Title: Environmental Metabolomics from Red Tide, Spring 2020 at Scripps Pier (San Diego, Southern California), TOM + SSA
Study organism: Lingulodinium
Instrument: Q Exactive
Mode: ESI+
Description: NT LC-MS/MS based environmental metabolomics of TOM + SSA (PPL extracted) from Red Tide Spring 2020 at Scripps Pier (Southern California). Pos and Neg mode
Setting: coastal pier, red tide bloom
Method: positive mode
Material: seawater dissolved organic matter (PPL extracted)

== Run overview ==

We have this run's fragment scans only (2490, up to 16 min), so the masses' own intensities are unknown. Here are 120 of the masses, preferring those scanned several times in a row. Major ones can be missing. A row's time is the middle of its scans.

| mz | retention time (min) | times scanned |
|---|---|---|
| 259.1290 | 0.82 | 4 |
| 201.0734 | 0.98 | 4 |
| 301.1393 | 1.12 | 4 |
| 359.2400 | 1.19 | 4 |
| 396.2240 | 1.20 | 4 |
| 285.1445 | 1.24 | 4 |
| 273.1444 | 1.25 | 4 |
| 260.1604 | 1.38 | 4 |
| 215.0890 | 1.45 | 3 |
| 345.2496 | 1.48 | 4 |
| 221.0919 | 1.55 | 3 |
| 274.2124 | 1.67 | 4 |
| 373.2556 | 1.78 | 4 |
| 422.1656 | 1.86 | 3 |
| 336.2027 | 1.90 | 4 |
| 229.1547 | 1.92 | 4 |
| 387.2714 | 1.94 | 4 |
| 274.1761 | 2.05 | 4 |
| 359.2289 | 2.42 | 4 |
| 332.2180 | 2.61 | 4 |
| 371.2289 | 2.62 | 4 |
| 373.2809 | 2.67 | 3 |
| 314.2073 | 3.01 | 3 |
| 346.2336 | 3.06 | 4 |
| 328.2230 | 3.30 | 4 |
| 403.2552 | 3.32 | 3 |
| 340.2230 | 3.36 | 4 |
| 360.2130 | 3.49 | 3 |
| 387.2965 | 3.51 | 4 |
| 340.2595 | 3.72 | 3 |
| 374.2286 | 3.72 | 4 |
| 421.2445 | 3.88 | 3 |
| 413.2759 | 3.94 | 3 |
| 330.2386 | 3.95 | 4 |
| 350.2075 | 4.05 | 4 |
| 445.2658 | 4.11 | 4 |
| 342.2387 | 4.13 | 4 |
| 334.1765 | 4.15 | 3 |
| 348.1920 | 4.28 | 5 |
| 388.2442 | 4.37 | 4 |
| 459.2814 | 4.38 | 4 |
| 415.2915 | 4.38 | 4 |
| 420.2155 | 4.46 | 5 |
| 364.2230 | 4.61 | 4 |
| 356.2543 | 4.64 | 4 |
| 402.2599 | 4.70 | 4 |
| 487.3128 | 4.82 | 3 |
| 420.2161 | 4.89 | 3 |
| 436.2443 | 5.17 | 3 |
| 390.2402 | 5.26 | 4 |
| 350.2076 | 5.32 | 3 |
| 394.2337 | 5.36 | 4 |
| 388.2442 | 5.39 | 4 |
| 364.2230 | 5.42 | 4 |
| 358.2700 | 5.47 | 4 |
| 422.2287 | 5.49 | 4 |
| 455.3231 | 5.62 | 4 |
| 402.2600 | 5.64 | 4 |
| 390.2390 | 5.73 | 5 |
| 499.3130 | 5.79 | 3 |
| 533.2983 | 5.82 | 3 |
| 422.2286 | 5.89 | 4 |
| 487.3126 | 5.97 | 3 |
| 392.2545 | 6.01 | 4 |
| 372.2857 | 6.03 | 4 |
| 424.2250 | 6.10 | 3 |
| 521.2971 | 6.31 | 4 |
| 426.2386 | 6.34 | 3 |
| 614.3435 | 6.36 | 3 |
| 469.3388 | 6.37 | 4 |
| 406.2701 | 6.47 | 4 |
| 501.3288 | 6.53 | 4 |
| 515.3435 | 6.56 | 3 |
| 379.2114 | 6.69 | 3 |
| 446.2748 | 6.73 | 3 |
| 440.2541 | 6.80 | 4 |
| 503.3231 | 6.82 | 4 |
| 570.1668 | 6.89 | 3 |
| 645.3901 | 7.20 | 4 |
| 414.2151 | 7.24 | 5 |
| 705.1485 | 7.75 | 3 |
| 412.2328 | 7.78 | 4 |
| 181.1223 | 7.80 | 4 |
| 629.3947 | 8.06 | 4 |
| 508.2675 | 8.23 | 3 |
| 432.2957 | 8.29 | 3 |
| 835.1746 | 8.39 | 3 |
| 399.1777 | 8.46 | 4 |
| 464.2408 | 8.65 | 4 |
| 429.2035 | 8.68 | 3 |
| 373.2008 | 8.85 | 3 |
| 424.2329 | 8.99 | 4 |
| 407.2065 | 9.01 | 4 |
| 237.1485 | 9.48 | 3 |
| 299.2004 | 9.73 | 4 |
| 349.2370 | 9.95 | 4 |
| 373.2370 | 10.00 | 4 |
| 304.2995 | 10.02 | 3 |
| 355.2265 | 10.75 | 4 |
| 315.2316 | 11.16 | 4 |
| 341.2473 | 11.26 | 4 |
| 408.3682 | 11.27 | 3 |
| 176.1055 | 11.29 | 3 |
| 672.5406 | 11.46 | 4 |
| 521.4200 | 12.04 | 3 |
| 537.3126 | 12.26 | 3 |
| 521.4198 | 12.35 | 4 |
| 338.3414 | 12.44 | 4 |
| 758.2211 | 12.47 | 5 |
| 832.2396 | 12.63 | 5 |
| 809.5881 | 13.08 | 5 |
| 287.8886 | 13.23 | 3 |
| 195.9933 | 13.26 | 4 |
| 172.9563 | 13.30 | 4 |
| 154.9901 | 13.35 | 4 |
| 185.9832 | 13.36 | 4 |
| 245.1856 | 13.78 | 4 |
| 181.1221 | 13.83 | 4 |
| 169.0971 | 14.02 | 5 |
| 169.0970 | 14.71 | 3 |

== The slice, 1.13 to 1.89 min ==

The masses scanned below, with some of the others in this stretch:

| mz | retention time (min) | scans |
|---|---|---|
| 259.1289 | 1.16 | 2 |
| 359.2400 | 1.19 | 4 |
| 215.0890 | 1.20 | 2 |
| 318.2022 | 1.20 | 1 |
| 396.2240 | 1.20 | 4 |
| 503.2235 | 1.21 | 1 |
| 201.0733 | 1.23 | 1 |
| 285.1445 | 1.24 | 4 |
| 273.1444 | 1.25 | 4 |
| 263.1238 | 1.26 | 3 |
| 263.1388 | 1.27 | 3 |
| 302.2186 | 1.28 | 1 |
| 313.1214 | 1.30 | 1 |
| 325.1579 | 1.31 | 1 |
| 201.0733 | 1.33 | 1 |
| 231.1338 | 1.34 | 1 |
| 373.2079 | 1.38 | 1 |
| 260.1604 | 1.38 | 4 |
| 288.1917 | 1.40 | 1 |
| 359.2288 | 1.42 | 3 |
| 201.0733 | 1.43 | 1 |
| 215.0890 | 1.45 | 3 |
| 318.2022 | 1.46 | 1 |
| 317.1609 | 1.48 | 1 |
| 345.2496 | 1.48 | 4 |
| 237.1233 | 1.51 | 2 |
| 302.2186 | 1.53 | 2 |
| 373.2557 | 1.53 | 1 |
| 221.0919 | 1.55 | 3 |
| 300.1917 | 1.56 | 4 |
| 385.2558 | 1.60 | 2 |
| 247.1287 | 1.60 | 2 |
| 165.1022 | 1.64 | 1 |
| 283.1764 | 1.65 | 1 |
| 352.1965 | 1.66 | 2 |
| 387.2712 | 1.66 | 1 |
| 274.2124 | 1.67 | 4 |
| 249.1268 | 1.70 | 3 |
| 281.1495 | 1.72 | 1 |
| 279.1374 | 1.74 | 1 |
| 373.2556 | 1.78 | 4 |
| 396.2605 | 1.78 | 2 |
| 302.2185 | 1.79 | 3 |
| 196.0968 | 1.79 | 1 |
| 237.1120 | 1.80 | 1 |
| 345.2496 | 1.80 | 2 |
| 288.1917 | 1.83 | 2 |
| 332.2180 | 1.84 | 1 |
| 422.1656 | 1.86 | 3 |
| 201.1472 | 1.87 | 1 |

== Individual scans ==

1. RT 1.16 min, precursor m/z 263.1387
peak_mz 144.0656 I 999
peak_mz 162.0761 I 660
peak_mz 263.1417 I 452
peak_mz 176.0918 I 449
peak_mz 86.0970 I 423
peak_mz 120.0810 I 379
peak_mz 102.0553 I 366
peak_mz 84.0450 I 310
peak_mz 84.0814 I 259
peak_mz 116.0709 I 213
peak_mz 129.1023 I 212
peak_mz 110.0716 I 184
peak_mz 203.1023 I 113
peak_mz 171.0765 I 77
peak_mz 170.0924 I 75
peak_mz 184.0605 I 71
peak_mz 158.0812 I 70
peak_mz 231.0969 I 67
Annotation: Best ion formula, uncertain: C14H19N2O3+. This ion alone may not settle the call. Estimated probability 0.66.
Annotated peaks:
  84.0450: C4H6NO+
  84.0814: C5H10N+
  86.0970: C5H12N+
  102.0553: C4H8NO2+
  116.0709: C5H10NO2+
  129.1023: C6H13N2O+
  144.0656: C6H10NO3+
  158.0812: C7H12NO3+
  171.0765: C7H11N2O3+
  263.1417: C14H19N2O3+ (precursor)

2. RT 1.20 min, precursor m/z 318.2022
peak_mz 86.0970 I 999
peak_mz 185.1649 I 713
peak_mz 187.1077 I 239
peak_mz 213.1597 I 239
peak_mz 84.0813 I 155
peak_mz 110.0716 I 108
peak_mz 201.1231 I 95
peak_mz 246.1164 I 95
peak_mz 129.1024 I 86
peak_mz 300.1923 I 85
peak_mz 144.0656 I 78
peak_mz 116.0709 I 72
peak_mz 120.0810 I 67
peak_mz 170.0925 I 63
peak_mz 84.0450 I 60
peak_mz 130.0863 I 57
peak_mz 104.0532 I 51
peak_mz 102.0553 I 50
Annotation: Likely formula C14H27N3O5 ([M+H]+, ion C14H28N3O5+). Estimated probability 0.95.
Annotated peaks:
  84.0450: C4H6NO+
  84.0813: C5H10N+
  86.0970: C5H12N+
  102.0553: C4H8NO2+
  110.0716: C5H8N3+
  116.0709: C5H10NO2+
  129.1024: C6H13N2O+
  130.0863: C6H12NO2+
  144.0656: C6H10NO3+
  170.0925: C7H12N3O2+
  185.1649: C10H21N2O+
  187.1077: C8H15N2O3+
  201.1231: C9H17N2O3+
  213.1597: C11H21N2O2+
  300.1923: C14H26N3O4+

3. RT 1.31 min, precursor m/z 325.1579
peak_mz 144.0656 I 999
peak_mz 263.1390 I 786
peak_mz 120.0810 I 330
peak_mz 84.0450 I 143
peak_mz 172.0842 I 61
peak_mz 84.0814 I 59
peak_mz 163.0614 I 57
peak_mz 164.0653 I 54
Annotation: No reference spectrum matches. Tentative formulas, best first: C16H25N2O3S+, score 0.83. The first would be C16H24N2O3S as [M+H]+. Under C16H25N2O3S+: fragment formulas: 263.1390 C14H19N2O3+, 144.0656 C6H10NO3+, 84.0814 C5H10N+, 84.0450 C4H6NO+.

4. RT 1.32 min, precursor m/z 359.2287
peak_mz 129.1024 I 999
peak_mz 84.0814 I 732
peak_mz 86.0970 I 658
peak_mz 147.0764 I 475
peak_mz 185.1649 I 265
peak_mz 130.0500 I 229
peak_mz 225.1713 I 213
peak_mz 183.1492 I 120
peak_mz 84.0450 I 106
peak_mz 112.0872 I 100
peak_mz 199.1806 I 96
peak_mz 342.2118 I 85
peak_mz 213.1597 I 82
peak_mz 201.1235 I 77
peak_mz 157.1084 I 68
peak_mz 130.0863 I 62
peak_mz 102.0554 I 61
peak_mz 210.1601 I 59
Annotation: Likely formula C16H30N4O5 ([M+H]+, ion C16H31N4O5+). Estimated probability 0.96. Likely class: Polypeptides.
Annotated peaks:
  84.0450: C4H6NO+
  84.0814: C5H10N+
  86.0970: C5H12N+
  102.0554: C4H8NO2+
  112.0872: C5H10N3+
  129.1024: C6H13N2O+
  130.0500: C5H8NO3+
  130.0863: C6H12NO2+
  147.0764: C5H11N2O3+
  157.1084: C6H13N4O+
  183.1492: C10H19N2O+
  185.1649: C10H21N2O+
  199.1806: C11H23N2O+
  201.1235: C9H17N2O3+
  210.1601: C11H20N3O+
  213.1597: C11H21N2O2+
  225.1713: C11H21N4O+

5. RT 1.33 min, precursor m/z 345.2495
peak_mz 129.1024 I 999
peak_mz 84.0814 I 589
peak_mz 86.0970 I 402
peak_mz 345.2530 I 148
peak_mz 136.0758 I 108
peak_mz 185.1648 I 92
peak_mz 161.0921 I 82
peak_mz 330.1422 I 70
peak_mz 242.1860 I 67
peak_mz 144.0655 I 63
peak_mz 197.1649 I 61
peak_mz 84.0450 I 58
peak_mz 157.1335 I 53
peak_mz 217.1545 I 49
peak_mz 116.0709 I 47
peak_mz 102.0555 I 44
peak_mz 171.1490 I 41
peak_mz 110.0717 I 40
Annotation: Likely formula C16H32N4O4 ([M+H]+, ion C16H33N4O4+). Estimated probability 0.93.
Annotated peaks:
  84.0450: C4H6NO+
  84.0814: C5H10N+
  86.0970: C5H12N+
  102.0555: C4H8NO2+
  110.0717: C5H8N3+
  116.0709: C5H10NO2+
  129.1024: C6H13N2O+
  136.0758: C8H10NO+
  144.0655: C6H10NO3+
  157.1335: C8H17N2O+
  161.0921: C6H13N2O3+
  171.1490: C9H19N2O+
  185.1648: C10H21N2O+
  197.1649: C11H21N2O+
  217.1545: C10H21N2O3+
  242.1860: C12H24N3O2+
  345.2530: C16H33N4O4+ (precursor)

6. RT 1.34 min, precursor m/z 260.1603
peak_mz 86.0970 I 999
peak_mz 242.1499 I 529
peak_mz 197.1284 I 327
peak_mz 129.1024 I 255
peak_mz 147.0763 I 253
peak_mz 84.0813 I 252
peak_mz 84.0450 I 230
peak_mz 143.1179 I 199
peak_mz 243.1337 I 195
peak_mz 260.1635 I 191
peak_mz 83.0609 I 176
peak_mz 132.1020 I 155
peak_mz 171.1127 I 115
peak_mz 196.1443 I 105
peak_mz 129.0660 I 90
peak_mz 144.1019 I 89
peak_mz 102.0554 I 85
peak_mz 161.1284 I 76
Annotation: Likely formula C11H21N3O4 ([M+H]+, ion C11H22N3O4+). Estimated probability 0.97.
Annotated peaks:
  83.0609: C4H7N2+
  84.0450: C4H6NO+
  84.0813: C5H10N+
  86.0970: C5H12N+
  102.0554: C4H8NO2+
  129.0660: C5H9N2O2+
  129.1024: C6H13N2O+
  132.1020: C6H14NO2+
  143.1179: C7H15N2O+
  144.1019: C7H14NO2+
  147.0763: C5H11N2O3+
  161.1284: C7H17N2O2+
  171.1127: C8H15N2O2+
  196.1443: C10H18N3O+
  197.1284: C10H17N2O2+
  242.1499: C11H20N3O3+
  243.1337: C11H19N2O4+
  260.1635: C11H22N3O4+ (precursor)

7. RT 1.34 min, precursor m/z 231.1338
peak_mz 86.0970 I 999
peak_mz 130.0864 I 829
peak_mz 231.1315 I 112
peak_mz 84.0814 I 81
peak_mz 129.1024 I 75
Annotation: Likely formula C10H18N2O4 ([M+H]+, ion C10H19N2O4+). Estimated probability 0.95. Likely class: Carboxylic acids and derivatives.
Annotated peaks:
  84.0814: C5H10N+
  86.0970: C5H12N+
  129.1024: C6H13N2O+
  130.0864: C6H12NO2+
Structure candidates for C10H18N2O4 [M+H]+, most likely first:
  26% N,N'-Diacetyl-lysine, CC(=O)NCCCCC(NC(C)=O)C(=O)O
  74% not listed

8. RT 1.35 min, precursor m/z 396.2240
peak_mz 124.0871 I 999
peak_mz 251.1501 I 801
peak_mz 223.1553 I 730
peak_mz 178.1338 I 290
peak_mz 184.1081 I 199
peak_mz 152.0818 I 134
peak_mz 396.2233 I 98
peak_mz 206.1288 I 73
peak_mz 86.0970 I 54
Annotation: Likely formula C18H29N5O5 ([M+H]+, ion C18H30N5O5+). Estimated probability 0.97.
Annotated peaks:
  86.0970: C5H12N+
  124.0871: C6H10N3+
  152.0818: C7H10N3O+
  178.1338: C10H16N3+
  184.1081: C8H14N3O2+
  206.1288: C11H16N3O+
  251.1501: C12H19N4O2+
  396.2233: C18H30N5O5+ (precursor)

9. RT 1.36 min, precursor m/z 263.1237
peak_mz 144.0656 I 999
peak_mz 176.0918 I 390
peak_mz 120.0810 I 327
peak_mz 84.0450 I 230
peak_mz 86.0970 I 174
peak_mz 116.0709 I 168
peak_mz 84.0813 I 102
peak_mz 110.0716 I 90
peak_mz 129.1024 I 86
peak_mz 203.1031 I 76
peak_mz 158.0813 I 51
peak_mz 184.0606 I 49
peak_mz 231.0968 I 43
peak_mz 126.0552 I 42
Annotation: Likely formula C10H18N2O6 ([M+H]+, ion C10H19N2O6+). Estimated probability 0.86. Likely class: Carboxylic acids and derivatives.
Annotated peaks:
  84.0450: C4H6NO+
  84.0813: C5H10N+
  86.0970: C5H12N+
  116.0709: C5H10NO2+
  126.0552: C6H8NO2+
  129.1024: C6H13N2O+
  144.0656: C6H10NO3+
  158.0813: C7H12NO3+
  176.0918: C7H14NO4+
  184.0606: C8H10NO4+
  203.1031: C8H15N2O4+

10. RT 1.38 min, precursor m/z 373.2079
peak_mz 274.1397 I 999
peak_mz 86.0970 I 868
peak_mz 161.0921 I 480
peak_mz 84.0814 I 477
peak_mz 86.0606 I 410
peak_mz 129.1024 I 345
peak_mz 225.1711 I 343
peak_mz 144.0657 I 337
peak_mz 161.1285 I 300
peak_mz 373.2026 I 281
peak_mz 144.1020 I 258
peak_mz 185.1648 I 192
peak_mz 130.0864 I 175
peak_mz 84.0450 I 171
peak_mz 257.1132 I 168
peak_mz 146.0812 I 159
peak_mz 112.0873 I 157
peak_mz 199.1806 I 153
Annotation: Likely formula C16H28N4O6 ([M+H]+, ion C16H29N4O6+). Estimated probability 0.84.
Annotated peaks:
  84.0450: C4H6NO+
  84.0814: C5H10N+
  86.0606: C4H8NO+
  86.0970: C5H12N+
  112.0873: C5H10N3+
  129.1024: C6H13N2O+
  130.0864: C6H12NO2+
  144.0657: C6H10NO3+
  144.1020: C7H14NO2+
  146.0812: C6H12NO3+
  161.0921: C6H13N2O3+
  161.1285: C7H17N2O2+
  185.1648: C10H21N2O+
  199.1806: C11H23N2O+
  225.1711: C11H21N4O+
  257.1132: C11H17N2O5+
  274.1397: C11H20N3O5+

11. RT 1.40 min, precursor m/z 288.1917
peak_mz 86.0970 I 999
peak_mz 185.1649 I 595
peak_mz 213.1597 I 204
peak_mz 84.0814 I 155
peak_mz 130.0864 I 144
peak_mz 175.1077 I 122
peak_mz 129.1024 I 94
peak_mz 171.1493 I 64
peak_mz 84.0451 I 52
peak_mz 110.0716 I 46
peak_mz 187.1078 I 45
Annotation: Likely formula C13H25N3O4 ([M+H]+, ion C13H26N3O4+). Estimated probability 0.96. Likely class: Polypeptides.
Annotated peaks:
  84.0451: C4H6NO+
  84.0814: C5H10N+
  86.0970: C5H12N+
  110.0716: C5H8N3+
  129.1024: C6H13N2O+
  130.0864: C6H12NO2+
  171.1493: C9H19N2O+
  175.1077: C7H15N2O3+
  185.1649: C10H21N2O+
  187.1078: C8H15N2O3+
  213.1597: C11H21N2O2+

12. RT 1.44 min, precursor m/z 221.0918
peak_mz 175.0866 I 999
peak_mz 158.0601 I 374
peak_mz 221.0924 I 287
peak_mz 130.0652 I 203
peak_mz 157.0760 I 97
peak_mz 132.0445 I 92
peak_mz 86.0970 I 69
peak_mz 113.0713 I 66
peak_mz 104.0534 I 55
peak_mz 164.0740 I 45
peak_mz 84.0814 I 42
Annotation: Tentatively Oxindolylalanine, NC(CC1C(=O)Nc2ccccc21)C(=O)O (C11H12N2O3, [M+H]+). Estimated probability 0.63.
Annotated peaks:
  84.0814: C5H10N+
  113.0713: C5H9N2O+
  130.0652: C9H8N+
  132.0445: C8H6NO+
  157.0760: C10H9N2+
  158.0601: C10H8NO+
  175.0866: C10H11N2O+
  221.0924: C11H13N2O3+ (precursor)
Structure candidates for C11H12N2O3 [M+H]+, most likely first:
  63% Oxindolylalanine, NC(CC1C(=O)Nc2ccccc21)C(=O)O
  4% O=C(O)C1CC2c3ccccc3NOC2N1
  4% 2-(3-amino-2-oxo-3,4-dihydro-1H-quinolin-4-yl)acetic acid, NC1C(=O)Nc2ccccc2C1CC(=O)O
  3% O=C(O)C1CC2(O)c3ccccc3NC2N1
  26% not listed

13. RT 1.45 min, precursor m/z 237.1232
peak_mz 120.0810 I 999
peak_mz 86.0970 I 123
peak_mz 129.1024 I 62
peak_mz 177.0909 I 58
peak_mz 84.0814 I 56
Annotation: Likely formula C12H16N2O3 ([M+H]+, ion C12H17N2O3+). Estimated probability 0.97. Likely class: Carboxylic acids and derivatives.
Annotated peaks:
  84.0814: C5H10N+
  86.0970: C5H12N+
  129.1024: C6H13N2O+
  177.0909: C11H13O2+

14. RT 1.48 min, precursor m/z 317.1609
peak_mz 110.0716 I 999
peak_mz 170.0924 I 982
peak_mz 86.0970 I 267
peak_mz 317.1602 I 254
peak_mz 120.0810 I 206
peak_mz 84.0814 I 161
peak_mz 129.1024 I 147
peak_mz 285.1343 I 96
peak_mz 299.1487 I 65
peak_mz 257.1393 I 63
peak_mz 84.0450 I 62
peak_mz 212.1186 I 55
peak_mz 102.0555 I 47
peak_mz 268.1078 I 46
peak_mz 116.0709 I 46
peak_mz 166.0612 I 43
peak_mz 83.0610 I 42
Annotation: Likely formula C16H20N4O3 ([M+H]+, ion C16H21N4O3+). Estimated probability 0.93. Likely class: Carboxylic acids and derivatives.
Annotated peaks:
  83.0610: C4H7N2+
  84.0450: C4H6NO+
  84.0814: C5H10N+
  86.0970: C5H12N+
  102.0555: C4H8NO2+
  110.0716: C5H8N3+
  116.0709: C5H10NO2+
  129.1024: C6H13N2O+
  166.0612: C7H8N3O2+
  170.0924: C7H12N3O2+
  212.1186: C13H14N3+
  257.1393: C14H17N4O+
  268.1078: C15H14N3O2+
  285.1343: C15H17N4O2+
  317.1602: C16H21N4O3+ (precursor)
Structure candidates for C16H20N4O3 [M+H]+, most likely first:
  12% COC(=O)C(Cc1ccccc1)NC(=O)C(N)Cc1cnc[nH]1 (in silico)
  88% not listed

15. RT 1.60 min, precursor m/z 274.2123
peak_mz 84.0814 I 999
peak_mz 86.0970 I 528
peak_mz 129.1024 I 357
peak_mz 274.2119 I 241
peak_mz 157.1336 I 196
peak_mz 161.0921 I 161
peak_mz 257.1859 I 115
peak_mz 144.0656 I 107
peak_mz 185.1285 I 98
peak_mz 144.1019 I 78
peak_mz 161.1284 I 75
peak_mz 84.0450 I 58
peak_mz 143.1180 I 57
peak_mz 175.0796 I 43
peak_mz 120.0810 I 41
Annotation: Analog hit: Lysyl-Isoleucine | CCC(C)C(NC(=O)C(N)CCCCN)C(=O)O | [M+H]+ | delta +14.0157 | +CH2. That gives C13H27N3O3 ([M+H]+). Reads as one more CH2 (methylated form or homolog). The link is tentative.
Annotated peaks:
  84.0450: C4H6NO+
  84.0814: C5H10N+
  86.0970: C5H12N+
  129.1024: C6H13N2O+
  143.1180: C7H15N2O+
  144.0656: C6H10NO3+
  144.1019: C7H14NO2+
  157.1336: C8H17N2O+
  161.0921: C6H13N2O3+
  161.1284: C7H17N2O2+
  185.1285: C9H17N2O2+
  257.1859: C13H25N2O3+
  274.2119: C13H28N3O3+ (precursor)

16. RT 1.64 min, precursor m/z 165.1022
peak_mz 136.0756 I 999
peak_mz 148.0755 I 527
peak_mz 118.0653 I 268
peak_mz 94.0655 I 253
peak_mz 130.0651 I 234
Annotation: [M+H]+ of C9H12N2O, probably Kynuramine, NCCC(=O)c1ccccc1N. Estimated probability 0.80.
Annotated peaks:
  94.0655: C6H8N+
  118.0653: C8H8N+
  130.0651: C9H8N+
  136.0756: C8H10NO+
  148.0755: C9H10NO+
Structure candidates for C9H12N2O [M+H]+, most likely first:
  80% Kynuramine, NCCC(=O)c1ccccc1N
  20% not listed

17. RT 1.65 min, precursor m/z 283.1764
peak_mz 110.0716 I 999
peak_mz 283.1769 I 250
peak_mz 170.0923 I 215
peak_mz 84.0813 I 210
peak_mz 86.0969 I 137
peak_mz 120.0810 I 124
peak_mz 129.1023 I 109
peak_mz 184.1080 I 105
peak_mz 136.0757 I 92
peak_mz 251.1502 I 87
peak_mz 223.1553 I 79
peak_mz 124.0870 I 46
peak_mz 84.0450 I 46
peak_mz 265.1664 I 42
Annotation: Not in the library, but it fragments like Histidinyl-Leucine (CC(C)CC(NC(=O)C(N)Cc1c[nH]cn1)C(=O)O) offset by +14.0157 = +CH2. So [M+H]+ of C13H22N4O3. The scaffold is a hypothesis.
Annotated peaks:
  84.0450: C4H6NO+
  84.0813: C5H10N+
  86.0969: C5H12N+
  110.0716: C5H8N3+
  124.0870: C6H10N3+
  129.1023: C6H13N2O+
  136.0757: C8H10NO+
  170.0923: C7H12N3O2+
  223.1553: C11H19N4O+
  251.1502: C12H19N4O2+
  265.1664: C13H21N4O2+
  283.1769: C13H23N4O3+ (precursor)

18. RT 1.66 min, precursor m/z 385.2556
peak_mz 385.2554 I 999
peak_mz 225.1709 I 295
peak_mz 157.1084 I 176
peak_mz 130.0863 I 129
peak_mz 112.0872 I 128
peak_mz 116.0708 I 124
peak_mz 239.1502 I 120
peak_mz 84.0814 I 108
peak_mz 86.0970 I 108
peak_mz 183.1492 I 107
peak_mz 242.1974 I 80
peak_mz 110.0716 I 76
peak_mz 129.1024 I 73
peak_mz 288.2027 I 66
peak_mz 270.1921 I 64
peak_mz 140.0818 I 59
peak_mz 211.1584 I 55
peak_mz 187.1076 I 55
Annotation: Likely formula C17H32N6O4 ([M+H]+, ion C17H33N6O4+). Estimated probability 0.96. Likely class: Carboxylic acids and derivatives.
Annotated peaks:
  84.0814: C5H10N+
  86.0970: C5H12N+
  110.0716: C5H8N3+
  112.0872: C5H10N3+
  116.0708: C5H10NO2+
  129.1024: C6H13N2O+
  130.0863: C6H12NO2+
  140.0818: C6H10N3O+
  157.1084: C6H13N4O+
  183.1492: C10H19N2O+
  187.1076: C8H15N2O3+
  225.1709: C11H21N4O+
  239.1502: C11H19N4O2+
  242.1974: C11H24N5O+
  270.1921: C12H24N5O2+
  288.2027: C12H26N5O3+
  385.2554: C17H33N6O4+ (precursor)
Structure candidates for C17H32N6O4 [M+H]+, most likely first:
  11% Arg-Ile-Pro, CCC(C)C(NC(=O)C(N)CCCN=C(N)N)C(=O)N1CCCC1C(=O)O
  3% Arg-Leu-Pro, CC(C)CC(NC(=O)C(N)CCCN=C(N)N)C(=O)N1CCCC1C(=O)O
  86% not listed

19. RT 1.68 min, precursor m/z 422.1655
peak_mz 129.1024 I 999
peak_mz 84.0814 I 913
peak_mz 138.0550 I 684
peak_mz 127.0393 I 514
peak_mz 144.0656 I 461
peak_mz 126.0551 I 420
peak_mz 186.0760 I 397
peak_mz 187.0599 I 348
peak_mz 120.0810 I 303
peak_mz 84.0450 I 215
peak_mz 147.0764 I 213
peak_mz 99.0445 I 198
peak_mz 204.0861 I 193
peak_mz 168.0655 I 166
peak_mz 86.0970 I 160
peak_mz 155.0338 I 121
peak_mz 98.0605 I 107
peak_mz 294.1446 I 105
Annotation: Best ion formula, uncertain: C17H28NO11+. Estimated probability 0.88.
Annotated peaks:
  84.0450: C4H6NO+
  84.0814: C5H10N+
  86.0970: C5H12N+
  98.0605: C5H8NO+
  99.0445: C5H7O2+
  126.0551: C6H8NO2+
  127.0393: C6H7O3+
  138.0550: C7H8NO2+
  144.0656: C6H10NO3+
  155.0338: C7H7O4+
  168.0655: C8H10NO3+
  186.0760: C8H12NO4+
  187.0599: C8H11O5+
  204.0861: C8H14NO5+

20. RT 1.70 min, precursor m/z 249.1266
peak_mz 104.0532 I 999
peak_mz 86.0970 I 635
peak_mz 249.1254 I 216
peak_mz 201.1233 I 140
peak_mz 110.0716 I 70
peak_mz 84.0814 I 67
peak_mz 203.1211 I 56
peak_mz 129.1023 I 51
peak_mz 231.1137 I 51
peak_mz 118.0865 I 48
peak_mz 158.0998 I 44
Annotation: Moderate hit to met-val, CSCCC(N)C(=O)NC(C(=O)O)C(C)C; C10H20N2O3S as [M+H]+. The formula is firmer than the structure.
Annotated peaks:
  84.0814: C5H10N+
  86.0970: C5H12N+
  104.0532: C4H10NS+
  118.0865: C5H12NO2+
  129.1023: C6H13N2O+
  158.0998: C8H16NS+
  201.1233: C9H17N2O3+
  203.1211: C9H19N2OS+
  249.1254: C10H21N2O3S+ (precursor)

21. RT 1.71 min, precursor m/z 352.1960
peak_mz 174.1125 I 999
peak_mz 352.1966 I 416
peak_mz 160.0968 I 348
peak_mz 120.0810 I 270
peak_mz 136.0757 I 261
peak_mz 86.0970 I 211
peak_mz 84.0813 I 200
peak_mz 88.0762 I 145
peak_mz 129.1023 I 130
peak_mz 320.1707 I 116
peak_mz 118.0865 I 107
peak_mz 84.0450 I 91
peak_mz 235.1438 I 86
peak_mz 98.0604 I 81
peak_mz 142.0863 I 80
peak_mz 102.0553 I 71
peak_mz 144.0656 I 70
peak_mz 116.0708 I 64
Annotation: Best ion formula, uncertain: C15H30NO8+. Estimated probability 0.65.
Annotated peaks:
  84.0450: C4H6NO+
  84.0813: C5H10N+
  86.0970: C5H12N+
  88.0762: C4H10NO+
  98.0604: C5H8NO+
  102.0553: C4H8NO2+
  116.0708: C5H10NO2+
  118.0865: C5H12NO2+
  136.0757: C8H10NO+
  142.0863: C7H12NO2+
  144.0656: C6H10NO3+
  160.0968: C7H14NO3+
  174.1125: C8H16NO3+
  320.1707: C14H26NO7+
  352.1966: C15H30NO8+ (precursor)

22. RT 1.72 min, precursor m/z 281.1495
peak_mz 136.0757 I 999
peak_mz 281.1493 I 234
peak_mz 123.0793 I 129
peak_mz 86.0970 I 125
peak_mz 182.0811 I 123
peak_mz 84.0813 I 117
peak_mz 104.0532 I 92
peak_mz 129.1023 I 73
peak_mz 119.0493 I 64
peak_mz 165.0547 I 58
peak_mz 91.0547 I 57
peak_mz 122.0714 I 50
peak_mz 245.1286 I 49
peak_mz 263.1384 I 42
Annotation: Likely formula C14H20N2O4 ([M+H]+, ion C14H21N2O4+). Estimated probability 0.98. Likely class: Carboxylic acids and derivatives.
Annotated peaks:
  84.0813: C5H10N+
  86.0970: C5H12N+
  91.0547: C7H7+
  119.0493: C8H7O+
  129.1023: C6H13N2O+
  136.0757: C8H10NO+
  165.0547: C9H9O3+
  182.0811: C9H12NO3+
  245.1286: C14H17N2O2+
  281.1493: C14H21N2O4+ (precursor)

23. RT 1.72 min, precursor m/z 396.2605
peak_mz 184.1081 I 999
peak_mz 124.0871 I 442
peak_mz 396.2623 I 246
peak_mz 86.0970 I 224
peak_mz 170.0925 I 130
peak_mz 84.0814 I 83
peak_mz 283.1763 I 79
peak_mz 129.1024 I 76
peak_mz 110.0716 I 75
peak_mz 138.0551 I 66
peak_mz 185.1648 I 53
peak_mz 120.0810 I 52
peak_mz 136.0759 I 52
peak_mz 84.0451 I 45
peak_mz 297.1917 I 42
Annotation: Likely formula C19H33N5O4 ([M+H]+, ion C19H34N5O4+). Estimated probability 0.95. Likely class: Polypeptides.
Annotated peaks:
  84.0451: C4H6NO+
  84.0814: C5H10N+
  86.0970: C5H12N+
  110.0716: C5H8N3+
  124.0871: C6H10N3+
  129.1024: C6H13N2O+
  136.0759: C8H10NO+
  138.0551: C7H8NO2+
  170.0925: C7H12N3O2+
  184.1081: C8H14N3O2+
  185.1648: C10H21N2O+
  283.1763: C13H23N4O3+
  297.1917: C14H25N4O3+
  396.2623: C19H34N5O4+ (precursor)

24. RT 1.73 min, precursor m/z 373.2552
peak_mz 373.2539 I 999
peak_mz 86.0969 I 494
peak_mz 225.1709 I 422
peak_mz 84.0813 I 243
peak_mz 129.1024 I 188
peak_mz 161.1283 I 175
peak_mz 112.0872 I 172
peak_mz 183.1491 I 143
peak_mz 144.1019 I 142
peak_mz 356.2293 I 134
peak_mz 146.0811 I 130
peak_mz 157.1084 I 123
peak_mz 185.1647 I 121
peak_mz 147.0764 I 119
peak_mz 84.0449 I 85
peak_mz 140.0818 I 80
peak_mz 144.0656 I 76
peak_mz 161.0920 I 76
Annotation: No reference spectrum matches. Tentative formulas, best first: C16H33N6O4+, score 0.58. The first would be C16H32N6O4 as [M+H]+. Under C16H33N6O4+: fragment formulas: 356.2293 C16H30N5O4+, 225.1709 C11H21N4O+, 185.1647 C10H21N2O+, 183.1491 C10H19N2O+, 161.1283 C7H17N2O2+, 161.0920 C6H13N2O3+, 157.1084 C6H13N4O+, 147.0764 C5H11N2O3+, 146.0811 C6H12NO3+, 144.1019 C7H14NO2+, 144.0656 C6H10NO3+, 140.0818 C6H10N3O+, 129.1024 C6H13N2O+, 112.0872 C5H10N3+, 86.0969 C5H12N+, 84.0813 C5H10N+, 84.0449 C4H6NO+. Neutral losses: NH3 to 356.2293.

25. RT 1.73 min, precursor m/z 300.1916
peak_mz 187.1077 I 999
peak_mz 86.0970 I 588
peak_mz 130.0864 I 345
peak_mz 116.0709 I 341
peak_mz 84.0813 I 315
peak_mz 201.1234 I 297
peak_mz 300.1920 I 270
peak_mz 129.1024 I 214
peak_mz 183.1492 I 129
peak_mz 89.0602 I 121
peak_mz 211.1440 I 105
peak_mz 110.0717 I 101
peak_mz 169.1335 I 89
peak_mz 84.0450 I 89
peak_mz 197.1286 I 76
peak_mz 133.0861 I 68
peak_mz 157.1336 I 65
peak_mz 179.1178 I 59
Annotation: Likely formula C14H25N3O4 ([M+H]+, ion C14H26N3O4+). Estimated probability 0.95.
Annotated peaks:
  84.0450: C4H6NO+
  84.0813: C5H10N+
  86.0970: C5H12N+
  110.0717: C5H8N3+
  116.0709: C5H10NO2+
  129.1024: C6H13N2O+
  130.0864: C6H12NO2+
  157.1336: C8H17N2O+
  169.1335: C9H17N2O+
  179.1178: C10H15N2O+
  183.1492: C10H19N2O+
  187.1077: C8H15N2O3+
  197.1286: C10H17N2O2+
  201.1234: C9H17N2O3+
  211.1440: C11H19N2O2+
  300.1920: C14H26N3O4+ (precursor)

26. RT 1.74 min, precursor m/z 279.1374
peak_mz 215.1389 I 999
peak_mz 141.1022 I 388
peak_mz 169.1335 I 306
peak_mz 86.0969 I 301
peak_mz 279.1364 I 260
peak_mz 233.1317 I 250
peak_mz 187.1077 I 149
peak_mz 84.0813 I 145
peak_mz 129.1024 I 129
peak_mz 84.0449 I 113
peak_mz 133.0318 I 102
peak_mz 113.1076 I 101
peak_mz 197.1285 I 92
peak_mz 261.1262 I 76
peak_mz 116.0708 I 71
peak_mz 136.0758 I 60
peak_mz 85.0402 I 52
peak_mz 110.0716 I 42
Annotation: Likely formula C11H22N2O4S ([M+H]+, ion C11H23N2O4S+). Estimated probability 0.98. Likely class: Carboxylic acids and derivatives.
Annotated peaks:
  84.0449: C4H6NO+
  84.0813: C5H10N+
  85.0402: C3H5N2O+
  86.0969: C5H12N+
  113.1076: C6H13N2+
  116.0708: C5H10NO2+
  129.1024: C6H13N2O+
  133.0318: C5H9O2S+
  136.0758: C8H10NO+
  141.1022: C7H13N2O+
  169.1335: C9H17N2O+
  187.1077: C8H15N2O3+
  197.1285: C10H17N2O2+
  215.1389: C10H19N2O3+
  233.1317: C10H21N2O2S+
  279.1364: C11H23N2O4S+ (precursor)

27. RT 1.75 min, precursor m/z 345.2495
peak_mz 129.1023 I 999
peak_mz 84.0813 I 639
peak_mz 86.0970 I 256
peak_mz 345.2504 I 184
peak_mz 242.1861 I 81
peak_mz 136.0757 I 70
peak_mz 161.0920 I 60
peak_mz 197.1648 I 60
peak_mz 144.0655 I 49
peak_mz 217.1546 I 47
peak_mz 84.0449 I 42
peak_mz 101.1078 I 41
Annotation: Likely formula C16H32N4O4 ([M+H]+, ion C16H33N4O4+). Estimated probability 0.94.
Annotated peaks:
  84.0449: C4H6NO+
  84.0813: C5H10N+
  86.0970: C5H12N+
  101.1078: C5H13N2+
  129.1023: C6H13N2O+
  136.0757: C8H10NO+
  144.0655: C6H10NO3+
  161.0920: C6H13N2O3+
  197.1648: C11H21N2O+
  217.1546: C10H21N2O3+
  242.1861: C12H24N3O2+
  345.2504: C16H33N4O4+ (precursor)

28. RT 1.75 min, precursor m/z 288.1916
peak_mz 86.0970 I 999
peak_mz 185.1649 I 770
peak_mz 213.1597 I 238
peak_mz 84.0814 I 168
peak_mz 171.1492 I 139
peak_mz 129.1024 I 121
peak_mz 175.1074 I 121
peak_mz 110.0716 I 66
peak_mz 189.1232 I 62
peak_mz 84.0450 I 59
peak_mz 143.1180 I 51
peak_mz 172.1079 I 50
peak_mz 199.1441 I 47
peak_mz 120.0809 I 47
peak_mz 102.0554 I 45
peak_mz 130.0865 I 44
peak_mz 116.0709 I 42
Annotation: Likely formula C13H25N3O4 ([M+H]+, ion C13H26N3O4+). Estimated probability 0.97. Likely class: Polypeptides.
Annotated peaks:
  84.0450: C4H6NO+
  84.0814: C5H10N+
  86.0970: C5H12N+
  102.0554: C4H8NO2+
  110.0716: C5H8N3+
  116.0709: C5H10NO2+
  129.1024: C6H13N2O+
  130.0865: C6H12NO2+
  143.1180: C7H15N2O+
  171.1492: C9H19N2O+
  172.1079: C7H14N3O2+
  175.1074: C7H15N2O3+
  185.1649: C10H21N2O+
  189.1232: C8H17N2O3+
  199.1441: C10H19N2O2+
  213.1597: C11H21N2O2+

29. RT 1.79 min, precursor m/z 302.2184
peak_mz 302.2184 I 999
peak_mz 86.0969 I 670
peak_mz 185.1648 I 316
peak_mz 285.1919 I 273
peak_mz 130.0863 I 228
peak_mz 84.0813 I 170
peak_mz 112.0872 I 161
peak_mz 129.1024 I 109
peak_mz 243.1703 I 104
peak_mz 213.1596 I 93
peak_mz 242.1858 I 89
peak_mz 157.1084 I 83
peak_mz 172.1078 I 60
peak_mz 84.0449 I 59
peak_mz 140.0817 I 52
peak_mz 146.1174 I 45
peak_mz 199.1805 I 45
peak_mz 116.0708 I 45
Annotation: Likely formula C13H27N5O3 ([M+H]+, ion C13H28N5O3+). Estimated probability 0.93. Likely class: Carboxylic acids and derivatives.
Annotated peaks:
  84.0449: C4H6NO+
  84.0813: C5H10N+
  86.0969: C5H12N+
  112.0872: C5H10N3+
  116.0708: C5H10NO2+
  129.1024: C6H13N2O+
  130.0863: C6H12NO2+
  140.0817: C6H10N3O+
  146.1174: C7H16NO2+
  157.1084: C6H13N4O+
  172.1078: C7H14N3O2+
  185.1648: C10H21N2O+
  199.1805: C11H23N2O+
  213.1596: C11H21N2O2+
  242.1858: C12H24N3O2+
  243.1703: C12H23N2O3+
  285.1919: C13H25N4O3+
  302.2184: C13H28N5O3+ (precursor)

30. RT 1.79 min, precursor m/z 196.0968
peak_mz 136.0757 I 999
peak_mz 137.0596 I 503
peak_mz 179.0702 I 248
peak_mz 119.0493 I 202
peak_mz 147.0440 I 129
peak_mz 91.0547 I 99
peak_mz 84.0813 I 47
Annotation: Putatively Tyrosine methyl ester (C10H13NO3, [M+H]+): COC(=O)C(N)Cc1ccc(O)cc1. Belongs to Carboxylic acids and derivatives.
Annotated peaks:
  91.0547: C7H7+ benzyl/tropylium
  119.0493: C8H7O+
  136.0757: C8H10NO+ tyrosine immonium
  137.0596: C8H9O2+
  147.0440: C9H7O2+
  179.0702: C10H11O3+

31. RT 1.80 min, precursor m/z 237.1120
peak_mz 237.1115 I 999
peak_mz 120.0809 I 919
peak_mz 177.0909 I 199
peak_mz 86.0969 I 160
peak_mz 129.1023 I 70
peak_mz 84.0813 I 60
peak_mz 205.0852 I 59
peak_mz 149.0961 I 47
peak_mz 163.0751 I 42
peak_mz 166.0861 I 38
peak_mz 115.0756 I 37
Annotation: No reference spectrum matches. No confident formula. Neutral losses: C2H4O2 to 177.0909. By mass alone: 149.0961 C10H13O+, 129.1023 C6H13N2O+, 86.0969 C5H12N+, 84.0813 C5H10N+.

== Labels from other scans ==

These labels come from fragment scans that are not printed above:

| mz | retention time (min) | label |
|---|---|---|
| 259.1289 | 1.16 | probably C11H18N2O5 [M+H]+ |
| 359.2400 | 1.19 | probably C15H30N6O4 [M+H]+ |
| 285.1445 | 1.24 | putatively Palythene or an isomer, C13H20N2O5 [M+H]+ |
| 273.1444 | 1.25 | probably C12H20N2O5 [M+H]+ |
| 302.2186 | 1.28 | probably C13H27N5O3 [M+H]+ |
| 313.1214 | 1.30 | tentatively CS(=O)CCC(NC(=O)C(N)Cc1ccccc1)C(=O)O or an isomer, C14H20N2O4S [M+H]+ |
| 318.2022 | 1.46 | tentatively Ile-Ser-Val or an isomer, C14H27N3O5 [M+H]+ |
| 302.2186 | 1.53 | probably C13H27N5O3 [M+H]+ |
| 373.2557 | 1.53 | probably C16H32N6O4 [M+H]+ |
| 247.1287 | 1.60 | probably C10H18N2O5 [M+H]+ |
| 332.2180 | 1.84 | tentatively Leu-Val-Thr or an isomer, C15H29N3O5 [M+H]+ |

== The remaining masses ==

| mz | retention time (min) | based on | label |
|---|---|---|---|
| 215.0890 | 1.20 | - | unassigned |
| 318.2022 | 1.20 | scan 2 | probably C14H27N3O5 [M+H]+ |
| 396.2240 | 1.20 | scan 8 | probably C18H29N5O5 [M+H]+ |
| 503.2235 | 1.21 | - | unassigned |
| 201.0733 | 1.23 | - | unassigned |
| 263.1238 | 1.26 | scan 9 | probably C10H18N2O6 [M+H]+ |
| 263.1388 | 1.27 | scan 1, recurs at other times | tentatively C14H19N2O3+ (perhaps background, or a peak's tail) |
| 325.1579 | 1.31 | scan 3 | unassigned |
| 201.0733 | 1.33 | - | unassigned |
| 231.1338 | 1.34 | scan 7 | probably C10H18N2O4 [M+H]+ |
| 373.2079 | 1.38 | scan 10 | probably C16H28N4O6 [M+H]+ |
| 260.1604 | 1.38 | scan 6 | probably C11H21N3O4 [M+H]+ |
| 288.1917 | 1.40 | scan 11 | probably C13H25N3O4 [M+H]+ |
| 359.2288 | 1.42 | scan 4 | probably C16H30N4O5 [M+H]+ |
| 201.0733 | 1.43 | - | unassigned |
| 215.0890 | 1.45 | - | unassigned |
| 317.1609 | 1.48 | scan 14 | probably C16H20N4O3 [M+H]+ |
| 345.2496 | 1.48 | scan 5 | probably C16H32N4O4 [M+H]+ |
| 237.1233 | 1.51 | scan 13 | probably C12H16N2O3 [M+H]+ |
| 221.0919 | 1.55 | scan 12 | tentatively Oxindolylalanine, C11H12N2O3 [M+H]+ |
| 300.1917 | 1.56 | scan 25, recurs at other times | probably C14H25N3O4 [M+H]+ (perhaps background, or a peak's tail) |
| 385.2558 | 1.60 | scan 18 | probably C17H32N6O4 [M+H]+ |
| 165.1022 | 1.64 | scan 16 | likely Kynuramine, C9H12N2O [M+H]+ |
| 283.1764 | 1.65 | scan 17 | probably C13H22N4O3 [M+H]+ |
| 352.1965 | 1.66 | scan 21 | tentatively C15H30NO8+ |
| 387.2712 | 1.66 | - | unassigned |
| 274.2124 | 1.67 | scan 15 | probably C13H27N3O3 [M+H]+ |
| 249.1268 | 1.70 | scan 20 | tentatively met-val or an isomer, C10H20N2O3S [M+H]+ |
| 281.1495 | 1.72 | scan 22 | probably C14H20N2O4 [M+H]+ |
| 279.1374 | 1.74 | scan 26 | probably C11H22N2O4S [M+H]+ |
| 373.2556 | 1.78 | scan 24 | unassigned |
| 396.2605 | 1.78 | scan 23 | probably C19H33N5O4 [M+H]+ |
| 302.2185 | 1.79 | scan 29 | probably C13H27N5O3 [M+H]+ |
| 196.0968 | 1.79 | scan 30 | putatively Tyrosine methyl ester, C10H13NO3 [M+H]+ |
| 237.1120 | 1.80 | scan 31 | unassigned |
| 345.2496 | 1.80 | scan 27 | probably C16H32N4O4 [M+H]+ |
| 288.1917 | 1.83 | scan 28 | probably C13H25N3O4 [M+H]+ |
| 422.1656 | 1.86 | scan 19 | tentatively C17H28NO11+ |
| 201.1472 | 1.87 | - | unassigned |